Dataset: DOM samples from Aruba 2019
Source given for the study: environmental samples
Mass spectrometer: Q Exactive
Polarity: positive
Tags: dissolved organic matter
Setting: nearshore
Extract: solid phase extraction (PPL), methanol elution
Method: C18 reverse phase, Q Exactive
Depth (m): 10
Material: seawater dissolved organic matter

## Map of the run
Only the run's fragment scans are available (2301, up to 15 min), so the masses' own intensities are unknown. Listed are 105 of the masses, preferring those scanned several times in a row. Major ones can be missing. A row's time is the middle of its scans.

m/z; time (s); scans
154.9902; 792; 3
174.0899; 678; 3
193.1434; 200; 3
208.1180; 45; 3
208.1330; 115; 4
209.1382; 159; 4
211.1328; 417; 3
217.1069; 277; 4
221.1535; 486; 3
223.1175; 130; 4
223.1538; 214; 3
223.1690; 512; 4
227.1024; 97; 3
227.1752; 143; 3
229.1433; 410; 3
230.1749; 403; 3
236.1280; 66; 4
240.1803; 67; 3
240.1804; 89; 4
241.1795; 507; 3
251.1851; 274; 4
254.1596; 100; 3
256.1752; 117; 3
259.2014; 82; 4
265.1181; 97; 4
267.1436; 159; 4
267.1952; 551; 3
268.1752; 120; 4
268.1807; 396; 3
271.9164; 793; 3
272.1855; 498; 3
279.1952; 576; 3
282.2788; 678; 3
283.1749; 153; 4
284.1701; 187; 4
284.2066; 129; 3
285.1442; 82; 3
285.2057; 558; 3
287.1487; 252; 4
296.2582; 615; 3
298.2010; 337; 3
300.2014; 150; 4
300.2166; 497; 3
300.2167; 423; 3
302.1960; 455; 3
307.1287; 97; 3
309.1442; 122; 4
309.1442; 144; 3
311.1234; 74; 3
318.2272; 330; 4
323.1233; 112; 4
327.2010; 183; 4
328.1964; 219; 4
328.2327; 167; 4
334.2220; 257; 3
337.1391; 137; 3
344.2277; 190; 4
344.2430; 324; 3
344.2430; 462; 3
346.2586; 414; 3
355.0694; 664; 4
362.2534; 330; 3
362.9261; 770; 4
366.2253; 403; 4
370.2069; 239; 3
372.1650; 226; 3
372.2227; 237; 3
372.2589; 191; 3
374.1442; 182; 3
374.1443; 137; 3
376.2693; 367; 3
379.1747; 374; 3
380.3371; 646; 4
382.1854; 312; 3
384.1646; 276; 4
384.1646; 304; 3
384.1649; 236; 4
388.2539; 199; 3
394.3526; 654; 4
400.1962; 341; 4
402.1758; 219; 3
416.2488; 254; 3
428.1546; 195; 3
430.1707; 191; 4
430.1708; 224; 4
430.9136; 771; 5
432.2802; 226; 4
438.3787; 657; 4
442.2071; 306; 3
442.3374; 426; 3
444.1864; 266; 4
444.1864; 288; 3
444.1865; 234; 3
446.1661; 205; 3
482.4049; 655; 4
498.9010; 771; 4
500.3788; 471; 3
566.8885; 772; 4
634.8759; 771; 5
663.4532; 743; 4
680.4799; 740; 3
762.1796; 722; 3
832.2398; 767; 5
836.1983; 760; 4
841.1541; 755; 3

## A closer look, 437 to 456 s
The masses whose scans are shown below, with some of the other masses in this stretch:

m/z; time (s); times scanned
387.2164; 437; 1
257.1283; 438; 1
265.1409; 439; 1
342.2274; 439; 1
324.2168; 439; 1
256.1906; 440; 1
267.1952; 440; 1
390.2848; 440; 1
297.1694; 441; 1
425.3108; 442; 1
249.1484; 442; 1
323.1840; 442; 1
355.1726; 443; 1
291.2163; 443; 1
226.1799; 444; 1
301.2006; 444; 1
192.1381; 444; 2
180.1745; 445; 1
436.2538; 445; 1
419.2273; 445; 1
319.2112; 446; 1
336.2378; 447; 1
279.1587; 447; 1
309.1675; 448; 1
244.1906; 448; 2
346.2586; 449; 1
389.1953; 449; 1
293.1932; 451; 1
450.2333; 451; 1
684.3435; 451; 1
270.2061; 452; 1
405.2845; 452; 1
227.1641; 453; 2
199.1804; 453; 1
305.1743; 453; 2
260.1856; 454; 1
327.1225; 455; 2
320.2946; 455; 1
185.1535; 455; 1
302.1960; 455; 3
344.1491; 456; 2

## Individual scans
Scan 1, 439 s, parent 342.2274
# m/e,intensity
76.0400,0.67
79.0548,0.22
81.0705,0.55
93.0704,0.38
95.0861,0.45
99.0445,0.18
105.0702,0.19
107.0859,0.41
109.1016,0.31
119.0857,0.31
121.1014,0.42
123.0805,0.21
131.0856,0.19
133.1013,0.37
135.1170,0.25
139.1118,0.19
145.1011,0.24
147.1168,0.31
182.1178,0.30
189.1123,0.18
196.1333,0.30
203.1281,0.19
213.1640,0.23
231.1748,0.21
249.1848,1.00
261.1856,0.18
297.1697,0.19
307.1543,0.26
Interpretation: Best ion formula, uncertain: C18H32NO5+.
Assigned peaks: 76.0400: C2H6NO2+; 79.0548: C6H7+; 81.0705: C6H9+; 93.0704: C7H9+; 95.0861: C7H11+; 99.0445: C5H7O2+; 105.0702: C8H9+; 107.0859: C8H11+; 109.1016: C8H13+; 119.0857: C9H11+; 121.1014: C9H13+; 123.0805: C8H11O+; 131.0856: C10H11+; 133.1013: C10H13+; 135.1170: C10H15+; 139.1118: C9H15O+; 145.1011: C11H13+; 147.1168: C11H15+; 182.1178: C10H16NO2+; 189.1123: C9H17O4+; 196.1333: C11H18NO2+; 203.1281: C10H19O4+; 213.1640: C16H21+; 231.1748: C16H23O+; 249.1848: C16H25O2+; 261.1856: C17H25O2+; 297.1697: C16H25O5+

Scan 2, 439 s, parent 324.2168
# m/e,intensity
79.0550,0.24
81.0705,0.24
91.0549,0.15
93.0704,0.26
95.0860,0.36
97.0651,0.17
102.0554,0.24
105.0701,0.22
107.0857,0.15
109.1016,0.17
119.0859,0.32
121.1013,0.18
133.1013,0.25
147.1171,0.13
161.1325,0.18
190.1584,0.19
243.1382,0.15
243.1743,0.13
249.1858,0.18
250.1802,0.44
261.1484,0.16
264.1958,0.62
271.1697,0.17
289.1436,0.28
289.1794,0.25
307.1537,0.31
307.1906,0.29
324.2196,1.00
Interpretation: Neutral losses: NH3 to 307.1906, H2O + NH3 to 289.1794, C2H4O2 to 264.1958, C2H5NO2 to 249.1858. Candidate ion formulas, none certain: C18H30NO4+, score 0.88. Under C18H30NO4+: fragment formulas: 307.1906 C18H27O4+, 289.1794 C18H25O3+, 271.1697 C18H23O2+, 264.1958 C16H26NO2+, 261.1484 C16H21O3+, 250.1802 C15H24NO2+, 249.1858 C16H25O2+, 243.1743 C17H23O+, 243.1382 C16H19O2+, 190.1584 C13H20N+, 161.1325 C12H17+, 147.1171 C11H15+, 133.1013 C10H13+, 121.1013 C9H13+, 119.0859 C9H11+, 109.1016 C8H13+, 107.0857 C8H11+, 105.0701 C8H9+, 97.0651 C6H9O+, 95.0860 C7H11+, 93.0704 C7H9+, 91.0549 C7H7+, 81.0705 C6H9+, 79.0550 C6H7+.

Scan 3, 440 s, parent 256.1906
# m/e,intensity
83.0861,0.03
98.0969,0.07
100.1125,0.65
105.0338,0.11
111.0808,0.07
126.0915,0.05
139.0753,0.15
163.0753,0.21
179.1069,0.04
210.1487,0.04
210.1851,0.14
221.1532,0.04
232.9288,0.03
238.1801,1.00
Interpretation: C14H26NO3+; most likely C14H25NO3 as [M+H]+. No structure assigned.
Assigned peaks: 98.0969: C6H12N+; 100.1125: C6H14N+; 105.0338: C7H5O+; 111.0808: C7H11O+; 126.0915: C7H12NO+; 139.0753: C8H11O2+; 210.1851: C13H24NO+; 221.1532: C14H21O2+; 238.1801: C14H24NO2+

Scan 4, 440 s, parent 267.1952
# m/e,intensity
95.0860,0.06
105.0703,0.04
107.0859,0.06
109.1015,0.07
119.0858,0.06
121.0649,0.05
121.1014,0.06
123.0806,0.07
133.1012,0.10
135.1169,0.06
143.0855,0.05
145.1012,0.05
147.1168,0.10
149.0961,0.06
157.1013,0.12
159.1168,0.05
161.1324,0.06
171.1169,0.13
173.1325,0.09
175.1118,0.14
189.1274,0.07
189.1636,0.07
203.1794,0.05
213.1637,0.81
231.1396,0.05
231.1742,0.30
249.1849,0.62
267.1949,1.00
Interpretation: C16H27O3+; most likely C16H26O3 as [M+H]+. No structure assigned.
Assigned peaks: 95.0860: C7H11+; 105.0703: C8H9+; 107.0859: C8H11+; 109.1015: C8H13+; 119.0858: C9H11+; 121.0649: C8H9O+; 121.1014: C9H13+; 123.0806: C8H11O+; 133.1012: C10H13+; 135.1169: C10H15+; 143.0855: C11H11+; 145.1012: C11H13+; 147.1168: C11H15+; 149.0961: C10H13O+; 161.1324: C12H17+; 171.1169: C13H15+; 173.1325: C13H17+; 189.1274: C13H17O+; 189.1636: C14H21+; 203.1794: C15H23+; 213.1637: C16H21+; 231.1742: C16H23O+; 249.1849: C16H25O2+; 267.1949: C16H27O3+ (precursor)

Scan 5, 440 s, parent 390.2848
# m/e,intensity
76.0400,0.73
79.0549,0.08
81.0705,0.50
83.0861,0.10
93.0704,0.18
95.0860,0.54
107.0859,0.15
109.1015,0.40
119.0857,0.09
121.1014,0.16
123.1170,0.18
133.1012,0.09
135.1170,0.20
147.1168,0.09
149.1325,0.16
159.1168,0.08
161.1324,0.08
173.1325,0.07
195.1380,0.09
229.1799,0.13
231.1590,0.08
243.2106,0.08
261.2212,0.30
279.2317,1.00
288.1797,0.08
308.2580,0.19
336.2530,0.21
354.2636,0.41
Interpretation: C20H40NO6+; most likely C20H39NO6 as [M+H]+. No structure assigned. Class: Carboxylic acids and derivatives.
Candidates for C20H39NO6 [M+H]+, with the chance of each: O=C(O)CNC(=O)CCCCCCCC(O)C(O)CCCCCCCCO (in silico) (12%); none of these (88%)
Assigned peaks: 76.0400: C2H6NO2+; 79.0549: C6H7+; 81.0705: C6H9+; 83.0861: C6H11+; 93.0704: C7H9+; 95.0860: C7H11+; 107.0859: C8H11+; 109.1015: C8H13+; 119.0857: C9H11+; 121.1014: C9H13+; 123.1170: C9H15+; 133.1012: C10H13+; 135.1170: C10H15+; 147.1168: C11H15+; 149.1325: C11H17+; 159.1168: C12H15+; 161.1324: C12H17+; 173.1325: C13H17+; 195.1380: C12H19O2+; 229.1799: C13H25O3+; 231.1590: C12H23O4+; 243.2106: C18H27+; 261.2212: C18H29O+; 279.2317: C18H31O2+; 308.2580: C19H34NO2+; 336.2530: C20H34NO3+; 354.2636: C20H36NO4+

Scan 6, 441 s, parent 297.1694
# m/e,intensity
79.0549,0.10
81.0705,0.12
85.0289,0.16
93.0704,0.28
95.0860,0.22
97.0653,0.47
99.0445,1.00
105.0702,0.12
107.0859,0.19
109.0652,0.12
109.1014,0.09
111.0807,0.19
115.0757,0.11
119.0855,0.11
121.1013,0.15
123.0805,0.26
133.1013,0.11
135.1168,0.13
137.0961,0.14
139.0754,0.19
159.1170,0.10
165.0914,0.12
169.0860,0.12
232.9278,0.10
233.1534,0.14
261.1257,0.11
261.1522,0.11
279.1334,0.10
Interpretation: Ion formula C16H25O5+; adduct and structure open.
Assigned peaks: 79.0549: C6H7+; 81.0705: C6H9+; 85.0289: C4H5O2+; 93.0704: C7H9+; 95.0860: C7H11+; 97.0653: C6H9O+; 99.0445: C5H7O2+; 105.0702: C8H9+; 107.0859: C8H11+; 109.0652: C7H9O+; 109.1014: C8H13+; 111.0807: C7H11O+; 115.0757: C6H11O2+; 119.0855: C9H11+; 121.1013: C9H13+; 123.0805: C8H11O+; 133.1013: C10H13+; 135.1168: C10H15+; 137.0961: C9H13O+; 139.0754: C8H11O2+; 159.1170: C12H15+; 165.0914: C10H13O2+; 169.0860: C9H13O3+; 233.1534: C15H21O2+

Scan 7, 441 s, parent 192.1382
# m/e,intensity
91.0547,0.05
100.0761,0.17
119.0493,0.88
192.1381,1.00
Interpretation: [M+H]+ of C12H17NO, probably DEET, CCN(CC)C(=O)c1cccc(C)c1. Class: Benzene and substituted derivatives.
Candidates for C12H17NO [M+H]+, with the chance of each: DEET, CCN(CC)C(=O)c1cccc(C)c1 (73%); none of these (27%)
Assigned peaks: 91.0547: C7H7+; 100.0761: C5H10NO+; 119.0493: C8H7O+; 192.1381: C12H18NO+ (precursor)

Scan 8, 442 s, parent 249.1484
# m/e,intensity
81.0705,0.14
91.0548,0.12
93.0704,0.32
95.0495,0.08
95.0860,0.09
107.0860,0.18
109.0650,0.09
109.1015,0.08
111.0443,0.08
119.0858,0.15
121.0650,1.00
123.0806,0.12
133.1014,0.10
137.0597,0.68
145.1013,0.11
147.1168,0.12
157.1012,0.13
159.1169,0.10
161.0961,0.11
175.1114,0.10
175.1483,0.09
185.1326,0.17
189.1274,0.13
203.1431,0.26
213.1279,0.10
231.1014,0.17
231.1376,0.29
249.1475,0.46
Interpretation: Ion formula C15H21O3+; adduct and structure open. Class: Prenol lipids.
Assigned peaks: 81.0705: C6H9+; 91.0548: C7H7+; 93.0704: C7H9+; 95.0495: C6H7O+; 95.0860: C7H11+; 107.0860: C8H11+; 109.0650: C7H9O+; 109.1015: C8H13+; 111.0443: C6H7O2+; 119.0858: C9H11+; 121.0650: C8H9O+; 123.0806: C8H11O+; 133.1014: C10H13+; 137.0597: C8H9O2+; 145.1013: C11H13+; 147.1168: C11H15+; 157.1012: C12H13+; 159.1169: C12H15+; 161.0961: C11H13O+; 175.1114: C12H15O+; 175.1483: C13H19+; 185.1326: C14H17+; 189.1274: C13H17O+; 203.1431: C14H19O+; 213.1279: C15H17O+; 231.1376: C15H19O2+; 249.1475: C15H21O3+ (precursor)

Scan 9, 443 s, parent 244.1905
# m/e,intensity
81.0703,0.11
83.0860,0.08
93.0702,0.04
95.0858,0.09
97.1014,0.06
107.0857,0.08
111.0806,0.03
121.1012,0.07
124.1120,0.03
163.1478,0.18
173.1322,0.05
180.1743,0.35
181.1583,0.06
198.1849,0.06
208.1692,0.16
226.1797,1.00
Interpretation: C13H26NO3+; most likely C13H25NO3 as [M+H]+. No structure assigned. Class: Fatty Acyls.
Candidates for C13H25NO3 [M+H]+, with the chance of each: 13-amino-13-oxotridecanoic acid, NC(=O)CCCCCCCCCCCC(=O)O (in silico) (21%); none of these (79%)
Assigned peaks: 81.0703: C6H9+; 83.0860: C6H11+; 93.0702: C7H9+; 95.0858: C7H11+; 97.1014: C7H13+; 107.0857: C8H11+; 121.1012: C9H13+; 163.1478: C12H19+; 173.1322: C13H17+; 180.1743: C12H22N+; 181.1583: C12H21O+; 198.1849: C12H24NO+; 208.1692: C13H22NO+; 226.1797: C13H24NO2+

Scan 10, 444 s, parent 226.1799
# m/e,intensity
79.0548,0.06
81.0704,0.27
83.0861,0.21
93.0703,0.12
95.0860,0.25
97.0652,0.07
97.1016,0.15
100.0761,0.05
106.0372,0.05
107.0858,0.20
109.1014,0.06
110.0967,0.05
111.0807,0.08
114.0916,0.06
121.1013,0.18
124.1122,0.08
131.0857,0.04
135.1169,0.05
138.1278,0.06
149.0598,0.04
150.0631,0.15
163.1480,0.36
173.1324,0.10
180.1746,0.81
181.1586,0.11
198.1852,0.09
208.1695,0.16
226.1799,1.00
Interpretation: Comes out with scan 9, and the two masses fit one molecule, C13H25NO3, as [M+H]+ there and [M+H-H2O]+ here. The ion is then C13H24NO2+.
Assigned peaks: 79.0548: C6H7+; 81.0704: C6H9+; 83.0861: C6H11+; 93.0703: C7H9+; 95.0860: C7H11+; 97.0652: C6H9O+; 97.1016: C7H13+; 100.0761: C5H10NO+; 107.0858: C8H11+; 109.1014: C8H13+; 110.0967: C7H12N+; 111.0807: C7H11O+; 114.0916: C6H12NO+; 121.1013: C9H13+; 124.1122: C8H14N+; 131.0857: C10H11+; 135.1169: C10H15+; 138.1278: C9H16N+; 163.1480: C12H19+; 173.1324: C13H17+; 180.1746: C12H22N+; 181.1586: C12H21O+; 208.1695: C13H22NO+; 226.1799: C13H24NO2+ (precursor)

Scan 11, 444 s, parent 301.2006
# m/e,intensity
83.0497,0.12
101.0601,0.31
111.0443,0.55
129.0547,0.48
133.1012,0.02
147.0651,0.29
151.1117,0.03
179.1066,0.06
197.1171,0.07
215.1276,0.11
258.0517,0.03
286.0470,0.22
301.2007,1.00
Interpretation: Ion formula C16H29O5+; adduct and structure open.
Assigned peaks: 83.0497: C5H7O+; 101.0601: C5H9O2+; 111.0443: C6H7O2+; 129.0547: C6H9O3+; 133.1012: C10H13+; 147.0651: C6H11O4+; 151.1117: C10H15O+; 197.1171: C11H17O3+; 215.1276: C11H19O4+; 301.2007: C16H29O5+ (precursor)

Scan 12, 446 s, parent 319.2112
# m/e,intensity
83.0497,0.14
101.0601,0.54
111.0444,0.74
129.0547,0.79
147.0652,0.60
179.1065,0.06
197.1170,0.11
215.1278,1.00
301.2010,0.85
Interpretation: C16H31O6+; most likely C16H30O6 as [M+H]+. No structure assigned. Class: Fatty Acyls.
Candidates for C16H30O6 [M+H]+, with the chance of each: bis(3-hydroxy-2,2-dimethylpropyl) hexanedioate, CC(C)(CO)COC(=O)CCCCC(=O)OCC(C)(C)CO (21%); bis(5-hydroxypentyl) hexanedioate, O=C(CCCCC(=O)OCCCCCO)OCCCCCO (5%); none of these (74%)
Assigned peaks: 83.0497: C5H7O+; 101.0601: C5H9O2+; 111.0444: C6H7O2+; 129.0547: C6H9O3+; 147.0652: C6H11O4+; 215.1278: C11H19O4+; 301.2010: C16H29O5+

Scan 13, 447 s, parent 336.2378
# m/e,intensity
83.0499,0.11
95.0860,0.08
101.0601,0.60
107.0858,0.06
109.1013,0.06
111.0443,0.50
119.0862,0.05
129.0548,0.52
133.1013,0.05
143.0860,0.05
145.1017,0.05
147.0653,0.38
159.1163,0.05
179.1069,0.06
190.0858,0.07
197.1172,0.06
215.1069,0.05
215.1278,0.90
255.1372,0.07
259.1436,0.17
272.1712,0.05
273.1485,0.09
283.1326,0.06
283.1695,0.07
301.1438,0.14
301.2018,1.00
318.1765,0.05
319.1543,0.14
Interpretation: Appears at about the same time as scan 12, and together they fit one molecule, C16H30O6, as [M+H]+ there and [M+NH4]+ here. So this ion is probably C16H34NO6+.
Candidates for C16H30O6 [M+NH4]+, with the chance of each: bis(5-hydroxypentyl) hexanedioate, O=C(CCCCC(=O)OCCCCCO)OCCCCCO (9%); bis(3-hydroxy-2,2-dimethylpropyl) hexanedioate, CC(C)(CO)COC(=O)CCCCC(=O)OCC(C)(C)CO (7%); bis(4-hydroxy-2-methylbutan-2-yl) hexanedioate, CC(C)(CCO)OC(=O)CCCCC(=O)OC(C)(C)CCO (3%); none of these (81%)
Assigned peaks: 83.0499: C5H7O+; 95.0860: C7H11+; 101.0601: C5H9O2+; 107.0858: C8H11+; 109.1013: C8H13+; 111.0443: C6H7O2+; 119.0862: C9H11+; 129.0548: C6H9O3+; 133.1013: C10H13+; 143.0860: C11H11+; 145.1017: C11H13+; 147.0653: C6H11O4+; 159.1163: C12H15+; 179.1069: C11H15O2+; 301.2018: C16H29O5+

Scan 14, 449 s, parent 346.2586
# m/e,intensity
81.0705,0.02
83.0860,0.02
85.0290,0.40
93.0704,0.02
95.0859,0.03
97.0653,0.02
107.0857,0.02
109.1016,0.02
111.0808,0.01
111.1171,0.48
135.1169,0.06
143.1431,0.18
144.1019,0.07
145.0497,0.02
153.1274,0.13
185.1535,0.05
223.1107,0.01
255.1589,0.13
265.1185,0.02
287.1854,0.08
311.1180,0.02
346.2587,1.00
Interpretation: Fragments are those of a acylcarnitine. Mass fits CAR 11:0;O, C18H35NO5, as [M+H]+.
Assigned peaks: 81.0705: C6H9+; 83.0860: C6H11+; 85.0290: C4H5O2+; 95.0859: C7H11+; 97.0653: C6H9O+; 111.1171: C8H15+; 135.1169: C10H15+; 143.1431: C9H19O+; 144.1019: C7H14NO2+; 145.0497: C6H9O4+; 153.1274: C10H17O+; 185.1535: C11H21O2+; 287.1854: C15H27O5+; 346.2587: C18H36NO5+ (precursor)

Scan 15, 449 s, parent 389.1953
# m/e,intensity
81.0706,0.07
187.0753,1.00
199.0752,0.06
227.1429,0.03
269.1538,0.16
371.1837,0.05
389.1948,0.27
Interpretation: Ion formula C22H29O6+; adduct and structure open.
Assigned peaks: 81.0706: C6H9+; 187.0753: C12H11O2+; 199.0752: C13H11O2+; 269.1538: C18H21O2+; 389.1948: C22H29O6+ (precursor)

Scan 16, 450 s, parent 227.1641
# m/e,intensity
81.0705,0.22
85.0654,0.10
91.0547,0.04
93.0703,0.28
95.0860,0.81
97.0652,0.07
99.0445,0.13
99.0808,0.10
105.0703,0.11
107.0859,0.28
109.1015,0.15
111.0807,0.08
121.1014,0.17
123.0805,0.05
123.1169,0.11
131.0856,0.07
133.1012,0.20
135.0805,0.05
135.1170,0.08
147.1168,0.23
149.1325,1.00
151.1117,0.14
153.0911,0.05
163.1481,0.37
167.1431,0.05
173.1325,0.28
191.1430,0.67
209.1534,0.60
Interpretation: Appears at about the same time as scan 9, and the two masses fit one molecule, C13H25NO3, as [M+H]+ there and [M+H-NH3]+ here. So this ion is probably C13H23O3+.
Assigned peaks: 81.0705: C6H9+; 85.0654: C5H9O+; 91.0547: C7H7+; 93.0703: C7H9+; 95.0860: C7H11+; 97.0652: C6H9O+; 99.0445: C5H7O2+; 99.0808: C6H11O+; 105.0703: C8H9+; 107.0859: C8H11+; 109.1015: C8H13+; 111.0807: C7H11O+; 121.1014: C9H13+; 123.0805: C8H11O+; 123.1169: C9H15+; 131.0856: C10H11+; 133.1012: C10H13+; 135.1170: C10H15+; 147.1168: C11H15+; 149.1325: C11H17+; 151.1117: C10H15O+; 153.0911: C9H13O2+; 163.1481: C12H19+; 167.1431: C11H19O+; 173.1325: C13H17+; 191.1430: C13H19O+; 209.1534: C13H21O2+

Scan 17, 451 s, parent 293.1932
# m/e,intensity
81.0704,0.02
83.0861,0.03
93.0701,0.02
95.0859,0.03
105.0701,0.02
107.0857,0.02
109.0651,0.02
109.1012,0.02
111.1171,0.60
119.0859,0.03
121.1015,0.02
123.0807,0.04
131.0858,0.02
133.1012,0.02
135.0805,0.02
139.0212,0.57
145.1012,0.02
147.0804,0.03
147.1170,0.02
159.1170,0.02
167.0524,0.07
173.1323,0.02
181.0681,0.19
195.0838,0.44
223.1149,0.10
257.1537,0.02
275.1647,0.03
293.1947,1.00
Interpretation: Ion formula C18H29OS+; adduct and structure open.
Assigned peaks: 83.0861: C6H11+; 95.0859: C7H11+; 107.0857: C8H11+; 109.1012: C8H13+; 111.1171: C8H15+; 119.0859: C9H11+; 123.0807: C8H11O+; 139.0212: C7H7OS+; 147.0804: C10H11O+; 167.0524: C9H11OS+; 181.0681: C10H13OS+; 195.0838: C11H15OS+; 223.1149: C13H19OS+; 293.1947: C18H29OS+ (precursor)

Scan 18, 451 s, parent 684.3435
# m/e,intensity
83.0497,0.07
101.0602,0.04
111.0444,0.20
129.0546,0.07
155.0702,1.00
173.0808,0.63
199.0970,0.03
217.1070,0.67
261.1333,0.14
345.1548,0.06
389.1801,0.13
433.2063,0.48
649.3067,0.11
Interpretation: C30H54NO16+; most likely C30H50O16 as [M+NH4]+. No structure assigned. Class: Carboxylic acids and derivatives.
Assigned peaks: 83.0497: C5H7O+; 101.0602: C5H9O2+; 111.0444: C6H7O2+; 129.0546: C6H9O3+; 155.0702: C8H11O3+; 173.0808: C8H13O4+; 217.1070: C10H17O5+; 261.1333: C12H21O6+; 345.1548: C16H25O8+; 389.1801: C18H29O9+; 433.2063: C20H33O10+; 649.3067: C30H49O15+

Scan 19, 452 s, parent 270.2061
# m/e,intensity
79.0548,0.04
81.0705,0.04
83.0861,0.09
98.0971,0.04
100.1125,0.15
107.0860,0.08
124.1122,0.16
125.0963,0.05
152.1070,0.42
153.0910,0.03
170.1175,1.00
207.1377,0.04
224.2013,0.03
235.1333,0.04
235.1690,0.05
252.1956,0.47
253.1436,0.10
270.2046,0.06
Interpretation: C15H28NO3+; most likely C15H27NO3 as [M+H]+. No structure assigned.
Assigned peaks: 83.0861: C6H11+; 100.1125: C6H14N+; 107.0860: C8H11+; 124.1122: C8H14N+; 125.0963: C8H13O+; 152.1070: C9H14NO+; 170.1175: C9H16NO2+; 207.1377: C13H19O2+; 235.1690: C15H23O2+; 252.1956: C15H26NO2+; 270.2046: C15H28NO3+ (precursor)

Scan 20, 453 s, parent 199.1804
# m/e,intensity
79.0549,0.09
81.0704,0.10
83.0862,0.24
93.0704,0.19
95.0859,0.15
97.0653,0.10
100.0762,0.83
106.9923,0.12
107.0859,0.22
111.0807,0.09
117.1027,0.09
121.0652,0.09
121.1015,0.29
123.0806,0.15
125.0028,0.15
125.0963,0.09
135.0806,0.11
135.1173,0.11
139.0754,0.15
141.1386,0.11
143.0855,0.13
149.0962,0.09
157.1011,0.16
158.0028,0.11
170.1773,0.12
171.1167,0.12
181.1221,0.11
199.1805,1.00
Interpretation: C11H23N2O+; most likely C11H22N2O as [M+H]+. No structure assigned.
Assigned peaks: 79.0549: C6H7+; 81.0704: C6H9+; 83.0862: C6H11+; 93.0704: C7H9+; 95.0859: C7H11+; 97.0653: C6H9O+; 100.0762: C5H10NO+; 107.0859: C8H11+; 111.0807: C7H11O+; 117.1027: C5H13N2O+; 121.1015: C9H13+; 125.0963: C8H13O+; 135.1173: C10H15+; 141.1386: C8H17N2+; 199.1805: C11H23N2O+ (precursor)

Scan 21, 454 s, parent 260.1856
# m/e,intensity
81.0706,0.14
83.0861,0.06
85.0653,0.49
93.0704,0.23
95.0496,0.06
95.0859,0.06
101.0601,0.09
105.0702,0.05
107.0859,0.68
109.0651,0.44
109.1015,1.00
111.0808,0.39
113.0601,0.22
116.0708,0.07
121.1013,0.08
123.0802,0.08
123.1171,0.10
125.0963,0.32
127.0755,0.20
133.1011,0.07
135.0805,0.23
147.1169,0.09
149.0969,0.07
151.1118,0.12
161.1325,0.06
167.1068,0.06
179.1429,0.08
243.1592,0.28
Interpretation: Ion formula C13H26NO4+; adduct and structure open.
Assigned peaks: 81.0706: C6H9+; 83.0861: C6H11+; 85.0653: C5H9O+; 93.0704: C7H9+; 95.0496: C6H7O+; 95.0859: C7H11+; 101.0601: C5H9O2+; 105.0702: C8H9+; 107.0859: C8H11+; 109.0651: C7H9O+; 109.1015: C8H13+; 111.0808: C7H11O+; 113.0601: C6H9O2+; 121.1013: C9H13+; 123.0802: C8H11O+; 123.1171: C9H15+; 125.0963: C8H13O+; 127.0755: C7H11O2+; 133.1011: C10H13+; 135.0805: C9H11O+; 147.1169: C11H15+; 149.0969: C10H13O+; 151.1118: C10H15O+; 161.1325: C12H17+; 167.1068: C10H15O2+; 179.1429: C12H19O+; 243.1592: C13H23O4+

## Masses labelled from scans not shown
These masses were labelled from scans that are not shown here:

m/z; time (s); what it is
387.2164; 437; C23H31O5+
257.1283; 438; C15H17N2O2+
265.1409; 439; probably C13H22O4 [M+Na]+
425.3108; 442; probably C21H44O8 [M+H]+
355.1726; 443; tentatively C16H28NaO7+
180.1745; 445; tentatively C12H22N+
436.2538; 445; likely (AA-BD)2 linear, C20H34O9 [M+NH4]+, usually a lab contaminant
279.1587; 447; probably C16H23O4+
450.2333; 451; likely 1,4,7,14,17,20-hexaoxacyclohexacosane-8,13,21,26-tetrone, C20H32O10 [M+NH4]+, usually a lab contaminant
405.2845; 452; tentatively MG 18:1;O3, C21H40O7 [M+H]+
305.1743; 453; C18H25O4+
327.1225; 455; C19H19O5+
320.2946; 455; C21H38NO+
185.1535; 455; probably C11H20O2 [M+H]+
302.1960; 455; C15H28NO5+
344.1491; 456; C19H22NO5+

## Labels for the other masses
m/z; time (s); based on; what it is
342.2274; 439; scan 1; tentatively C18H32NO5+
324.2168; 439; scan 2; not assigned
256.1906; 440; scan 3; probably C14H25NO3 [M+H]+
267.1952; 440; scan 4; probably C16H26O3 [M+H]+
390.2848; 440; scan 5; probably C20H39NO6 [M+H]+
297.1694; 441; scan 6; C16H25O5+
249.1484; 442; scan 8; C15H21O3+
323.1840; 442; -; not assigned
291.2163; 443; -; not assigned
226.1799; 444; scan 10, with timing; probably [M+H-H2O]+ of the molecule that gives 244.1906 (C13H25NO3)
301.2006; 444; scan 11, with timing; probably [M+H-H2O]+ of the molecule that gives 319.2112 (C16H30O6)
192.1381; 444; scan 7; likely DEET, C12H17NO [M+H]+
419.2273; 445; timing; probably [M+H]+ of the molecule that gives 436.2538 (likely (AA-BD)2 linear), usually a lab contaminant
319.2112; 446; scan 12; probably C16H30O6 [M+H]+
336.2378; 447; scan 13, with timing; probably [M+NH4]+ of the molecule that gives 319.2112 (C16H30O6)
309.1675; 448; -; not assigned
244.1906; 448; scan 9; probably C13H25NO3 [M+H]+
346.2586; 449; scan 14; CAR 11:0;O, C18H35NO5 [M+H]+
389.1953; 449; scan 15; C22H29O6+
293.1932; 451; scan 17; C18H29OS+
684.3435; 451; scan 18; probably C30H50O16 [M+NH4]+
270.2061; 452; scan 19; probably C15H27NO3 [M+H]+
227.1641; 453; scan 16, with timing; probably [M+H-NH3]+ of the molecule that gives 244.1906 (C13H25NO3)
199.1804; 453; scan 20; probably C11H22N2O [M+H]+
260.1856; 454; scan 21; C13H26NO4+

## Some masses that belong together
- At 445 s, 2 masses probably come from one molecule, likely (AA-BD)2 linear (C20H34O9), usually a lab contaminant: 436.2538 [M+NH4]+ and 419.2273 [M+H]+.
- At 446 s, 3 masses probably come from one molecule, C16H30O6: 319.2112 [M+H]+, 336.2378 [M+NH4]+ and 301.2006 [M+H-H2O]+.
- At 448 s, 3 masses probably come from one molecule, C13H25NO3: 244.1906 [M+H]+, 226.1799 [M+H-H2O]+ and 227.1641 [M+H-NH3]+.